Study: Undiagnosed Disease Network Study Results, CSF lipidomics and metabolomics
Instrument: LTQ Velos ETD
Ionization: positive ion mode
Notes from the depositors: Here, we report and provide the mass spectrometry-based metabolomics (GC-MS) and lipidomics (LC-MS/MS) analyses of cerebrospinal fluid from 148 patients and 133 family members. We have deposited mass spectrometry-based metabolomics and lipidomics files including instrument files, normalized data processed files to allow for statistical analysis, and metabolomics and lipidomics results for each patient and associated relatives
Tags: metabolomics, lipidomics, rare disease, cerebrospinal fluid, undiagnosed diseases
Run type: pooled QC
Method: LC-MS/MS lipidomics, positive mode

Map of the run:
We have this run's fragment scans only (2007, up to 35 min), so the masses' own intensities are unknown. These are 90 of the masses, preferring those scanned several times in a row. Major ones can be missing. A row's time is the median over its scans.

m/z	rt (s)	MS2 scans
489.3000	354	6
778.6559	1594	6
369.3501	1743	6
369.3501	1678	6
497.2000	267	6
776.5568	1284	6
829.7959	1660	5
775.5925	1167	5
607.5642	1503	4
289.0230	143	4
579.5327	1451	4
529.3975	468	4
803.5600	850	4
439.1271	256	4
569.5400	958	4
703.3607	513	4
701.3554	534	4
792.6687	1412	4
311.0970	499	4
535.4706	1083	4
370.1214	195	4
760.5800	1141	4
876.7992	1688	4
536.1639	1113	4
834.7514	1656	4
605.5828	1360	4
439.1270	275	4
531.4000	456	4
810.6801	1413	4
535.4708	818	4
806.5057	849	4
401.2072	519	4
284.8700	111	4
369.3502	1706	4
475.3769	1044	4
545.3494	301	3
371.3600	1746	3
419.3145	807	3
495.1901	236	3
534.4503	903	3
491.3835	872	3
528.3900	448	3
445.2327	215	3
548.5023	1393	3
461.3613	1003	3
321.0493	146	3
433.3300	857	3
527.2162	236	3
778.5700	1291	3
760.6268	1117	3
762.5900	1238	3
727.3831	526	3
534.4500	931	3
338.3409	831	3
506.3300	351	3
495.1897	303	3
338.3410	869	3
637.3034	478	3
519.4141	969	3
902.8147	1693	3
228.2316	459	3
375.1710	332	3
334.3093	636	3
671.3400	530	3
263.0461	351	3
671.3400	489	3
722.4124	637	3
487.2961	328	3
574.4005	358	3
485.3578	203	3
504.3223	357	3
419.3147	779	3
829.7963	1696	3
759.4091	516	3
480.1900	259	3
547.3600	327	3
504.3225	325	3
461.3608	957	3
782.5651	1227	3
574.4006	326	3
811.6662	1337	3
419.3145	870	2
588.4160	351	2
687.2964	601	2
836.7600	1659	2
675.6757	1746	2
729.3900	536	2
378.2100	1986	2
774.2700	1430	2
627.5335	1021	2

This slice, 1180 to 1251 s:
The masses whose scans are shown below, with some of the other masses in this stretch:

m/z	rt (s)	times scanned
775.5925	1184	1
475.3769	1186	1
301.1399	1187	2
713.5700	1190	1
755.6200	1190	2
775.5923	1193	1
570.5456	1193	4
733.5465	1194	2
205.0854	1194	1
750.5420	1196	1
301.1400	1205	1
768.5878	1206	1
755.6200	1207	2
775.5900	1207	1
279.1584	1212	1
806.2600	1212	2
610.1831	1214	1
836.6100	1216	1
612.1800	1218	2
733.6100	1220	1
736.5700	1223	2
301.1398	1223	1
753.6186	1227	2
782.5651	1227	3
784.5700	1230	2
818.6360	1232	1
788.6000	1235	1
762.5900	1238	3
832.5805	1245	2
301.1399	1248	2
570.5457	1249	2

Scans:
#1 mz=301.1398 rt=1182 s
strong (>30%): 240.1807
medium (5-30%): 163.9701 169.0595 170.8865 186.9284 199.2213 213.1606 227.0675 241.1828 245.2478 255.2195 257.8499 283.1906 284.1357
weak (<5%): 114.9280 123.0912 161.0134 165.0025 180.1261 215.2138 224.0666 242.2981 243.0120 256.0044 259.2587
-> Composition C16H22NaO4+; not identified further. Another ion of the same compound would help confirm this.

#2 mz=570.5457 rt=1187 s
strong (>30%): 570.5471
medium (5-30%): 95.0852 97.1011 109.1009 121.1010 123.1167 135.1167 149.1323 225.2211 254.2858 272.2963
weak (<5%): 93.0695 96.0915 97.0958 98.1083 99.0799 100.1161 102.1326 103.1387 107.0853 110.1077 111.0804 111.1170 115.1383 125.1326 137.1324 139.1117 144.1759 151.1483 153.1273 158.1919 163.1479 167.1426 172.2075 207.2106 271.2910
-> By mass alone: 163.1479 C12H19+, 153.1273 C10H17O+, 151.1483 C11H19+, 149.1323 C11H17+, 137.1324 C10H17+, 135.1167 C10H15+, 125.1326 C9H17+, 123.1167 C9H15+, 121.1010 C9H13+, 111.1170 C8H15+, 109.1009 C8H13+, 107.0853 C8H11+, 97.1011 C7H13+, 95.0852 C7H11+, 93.0695 C7H9+.

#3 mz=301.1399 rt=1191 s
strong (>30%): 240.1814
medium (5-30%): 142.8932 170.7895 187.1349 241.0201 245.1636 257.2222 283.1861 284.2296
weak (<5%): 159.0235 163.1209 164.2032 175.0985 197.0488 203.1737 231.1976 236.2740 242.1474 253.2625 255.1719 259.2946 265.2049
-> Composition C16H22NaO4+; not identified further. Another ion of the same compound would help confirm this.

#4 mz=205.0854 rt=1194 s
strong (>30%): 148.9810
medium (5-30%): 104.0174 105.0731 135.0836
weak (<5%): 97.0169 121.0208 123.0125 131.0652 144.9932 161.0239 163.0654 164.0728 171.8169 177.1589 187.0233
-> Best ion formula, uncertain: C12H13O3+. A better scan would help confirm this. Some main peaks are unassigned, so the spectrum may be mixed.

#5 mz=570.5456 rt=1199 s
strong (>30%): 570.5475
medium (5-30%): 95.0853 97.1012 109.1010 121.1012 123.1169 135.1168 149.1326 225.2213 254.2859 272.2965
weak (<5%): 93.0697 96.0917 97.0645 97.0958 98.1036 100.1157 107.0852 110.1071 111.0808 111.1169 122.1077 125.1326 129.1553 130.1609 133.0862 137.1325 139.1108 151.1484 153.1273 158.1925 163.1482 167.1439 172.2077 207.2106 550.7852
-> By mass alone: 163.1482 C12H19+, 153.1273 C10H17O+, 151.1484 C11H19+, 149.1326 C11H17+, 137.1325 C10H17+, 135.1168 C10H15+, 133.0862 C6H13O3+, 125.1326 C9H17+, 123.1169 C9H15+, 121.1012 C9H13+, 111.1169 C8H15+, 109.1010 C8H13+, 107.0852 C8H11+, 97.1012 C7H13+, 95.0853 C7H11+, 93.0697 C7H9+.

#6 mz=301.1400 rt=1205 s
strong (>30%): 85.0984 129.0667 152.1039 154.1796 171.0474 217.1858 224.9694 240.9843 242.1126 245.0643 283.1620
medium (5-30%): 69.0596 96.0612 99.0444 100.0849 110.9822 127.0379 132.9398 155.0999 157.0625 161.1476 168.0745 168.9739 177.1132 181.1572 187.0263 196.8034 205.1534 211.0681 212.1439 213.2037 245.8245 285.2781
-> Best ion formula, uncertain: C16H22NaO4+. Another ion of the same compound would help confirm this.

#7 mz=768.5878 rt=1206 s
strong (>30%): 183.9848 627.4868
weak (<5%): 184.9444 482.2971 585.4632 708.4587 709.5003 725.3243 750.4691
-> Best ion formula, uncertain: C44H83NO7P+. Some main peaks are unassigned, so the spectrum may be mixed.

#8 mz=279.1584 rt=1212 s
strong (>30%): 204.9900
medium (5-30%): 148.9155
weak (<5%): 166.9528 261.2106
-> Best ion formula, uncertain: C16H23O4+. Some main peaks are unassigned, so the spectrum may be mixed.

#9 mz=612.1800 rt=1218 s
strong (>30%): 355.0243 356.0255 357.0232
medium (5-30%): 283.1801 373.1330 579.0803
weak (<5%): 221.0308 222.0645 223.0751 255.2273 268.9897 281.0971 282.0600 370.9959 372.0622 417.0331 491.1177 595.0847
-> Likely siloxane background ion. A better scan would help confirm this. Confidence 0.93.

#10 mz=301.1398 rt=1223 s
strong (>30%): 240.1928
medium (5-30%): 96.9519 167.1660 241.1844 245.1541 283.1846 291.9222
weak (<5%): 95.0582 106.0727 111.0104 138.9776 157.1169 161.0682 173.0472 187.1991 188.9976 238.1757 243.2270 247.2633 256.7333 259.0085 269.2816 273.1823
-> Composition C16H22NaO4+; not identified further. Another ion of the same compound would help confirm this.

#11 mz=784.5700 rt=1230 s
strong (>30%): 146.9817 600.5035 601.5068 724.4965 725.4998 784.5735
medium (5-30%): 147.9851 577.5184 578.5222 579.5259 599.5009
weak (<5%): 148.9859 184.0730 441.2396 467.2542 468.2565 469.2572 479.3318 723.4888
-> A weak lead: PC 34:1, C42H82NO8P, [M+Na]+. The selected precursor is its M+2 isotope peak. Confidence 0.54.

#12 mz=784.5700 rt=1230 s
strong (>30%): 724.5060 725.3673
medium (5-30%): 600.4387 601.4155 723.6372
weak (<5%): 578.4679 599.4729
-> Best ion formula, uncertain: C42H82NNaO8P+. The selected precursor is its M+2 isotope peak.

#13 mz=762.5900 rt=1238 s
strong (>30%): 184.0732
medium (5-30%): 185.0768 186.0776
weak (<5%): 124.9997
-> Best ion formula, uncertain: C42H83NO8P+. The selected precursor is its M+2 isotope peak. Confidence 0.51.

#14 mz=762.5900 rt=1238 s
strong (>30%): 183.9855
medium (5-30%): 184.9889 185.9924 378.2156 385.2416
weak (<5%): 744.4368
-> Best ion formula, uncertain: C42H83NO8P+. The selected precursor is its M+2 isotope peak.

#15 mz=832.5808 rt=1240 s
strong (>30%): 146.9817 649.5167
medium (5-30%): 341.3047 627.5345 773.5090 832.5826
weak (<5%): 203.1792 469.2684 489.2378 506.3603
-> A weak lead: PC 38:4, C46H84NO8P, [M+Na]+. Confidence 0.50.
Fragment ions: m/z 832.5826 C46H84NNaO8P+ (precursor); m/z 773.5090 C43H75NaO8P+ (C3H9N lost); m/z 627.5345 C41H71O4+; m/z 489.2378 C25H39NaO6P+; m/z 341.3047 C21H41O3+; m/z 146.9817 C2H5NaO4P+

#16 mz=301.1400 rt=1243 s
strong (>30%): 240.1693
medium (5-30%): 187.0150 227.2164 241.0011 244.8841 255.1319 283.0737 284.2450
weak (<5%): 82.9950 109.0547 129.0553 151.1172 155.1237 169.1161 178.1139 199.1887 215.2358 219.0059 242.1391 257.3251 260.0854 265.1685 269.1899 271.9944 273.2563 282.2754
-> Best ion formula, uncertain: C16H22NaO4+. Another ion of the same compound would help confirm this.

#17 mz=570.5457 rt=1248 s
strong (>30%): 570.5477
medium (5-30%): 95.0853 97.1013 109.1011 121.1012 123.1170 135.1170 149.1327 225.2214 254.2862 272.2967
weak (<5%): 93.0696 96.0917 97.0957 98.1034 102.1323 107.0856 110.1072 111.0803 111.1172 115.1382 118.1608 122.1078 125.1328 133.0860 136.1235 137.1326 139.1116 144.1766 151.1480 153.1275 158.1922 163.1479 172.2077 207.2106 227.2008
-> By mass alone: 163.1479 C12H19+, 153.1275 C10H17O+, 151.1480 C11H19+, 149.1327 C11H17+, 137.1326 C10H17+, 135.1170 C10H15+, 133.0860 C6H13O3+, 125.1328 C9H17+, 123.1170 C9H15+, 121.1012 C9H13+, 111.1172 C8H15+, 109.1011 C8H13+, 107.0856 C8H11+, 97.1013 C7H13+, 95.0853 C7H11+, 93.0696 C7H9+.

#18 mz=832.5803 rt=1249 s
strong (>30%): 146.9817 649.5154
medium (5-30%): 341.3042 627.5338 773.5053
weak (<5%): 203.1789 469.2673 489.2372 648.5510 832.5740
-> A weak lead: PC 38:4, C46H84NO8P, [M+Na]+. Confidence 0.50.
Fragment ions: m/z 832.5740 C46H84NNaO8P+ (precursor); m/z 489.2372 C25H39NaO6P+; m/z 341.3042 C21H41O3+; m/z 146.9817 C2H5NaO4P+

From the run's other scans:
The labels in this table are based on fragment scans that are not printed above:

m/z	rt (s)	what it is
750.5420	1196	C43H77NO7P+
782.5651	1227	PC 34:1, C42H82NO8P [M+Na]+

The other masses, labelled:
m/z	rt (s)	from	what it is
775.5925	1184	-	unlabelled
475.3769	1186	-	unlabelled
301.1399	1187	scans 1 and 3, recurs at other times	probably C16H22NaO4+ (perhaps background, or a peak's tail)
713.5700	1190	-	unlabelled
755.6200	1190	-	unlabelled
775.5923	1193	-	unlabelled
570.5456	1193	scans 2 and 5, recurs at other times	unlabelled (perhaps background, or a peak's tail)
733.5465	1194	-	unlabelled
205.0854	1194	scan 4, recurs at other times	tentatively C12H13O3+ (the spectrum may be mixed) (perhaps background, or a peak's tail)
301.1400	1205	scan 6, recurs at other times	tentatively C16H22NaO4+ (perhaps background, or a peak's tail)
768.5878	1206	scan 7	tentatively C44H83NO7P+ (the spectrum may be mixed)
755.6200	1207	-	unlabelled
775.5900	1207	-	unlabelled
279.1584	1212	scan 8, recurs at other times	tentatively C16H23O4+ (the spectrum may be mixed) (perhaps background, or a peak's tail)
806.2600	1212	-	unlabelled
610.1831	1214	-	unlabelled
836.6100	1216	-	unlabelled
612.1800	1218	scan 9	probably a siloxane background ion
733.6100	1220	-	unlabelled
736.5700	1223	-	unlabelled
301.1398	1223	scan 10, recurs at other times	probably C16H22NaO4+ (perhaps background, or a peak's tail)
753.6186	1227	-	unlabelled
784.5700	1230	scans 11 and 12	perhaps an isotope peak of C42H82NNaO8P+
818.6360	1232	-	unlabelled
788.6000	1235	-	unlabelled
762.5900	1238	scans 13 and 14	perhaps an isotope peak of C42H83NO8P+
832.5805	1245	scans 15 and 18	tentatively PC 38:4, C46H84NO8P [M+Na]+
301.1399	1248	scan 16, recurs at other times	tentatively C16H22NaO4+ (perhaps background, or a peak's tail)
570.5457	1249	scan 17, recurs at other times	unlabelled (perhaps background, or a peak's tail)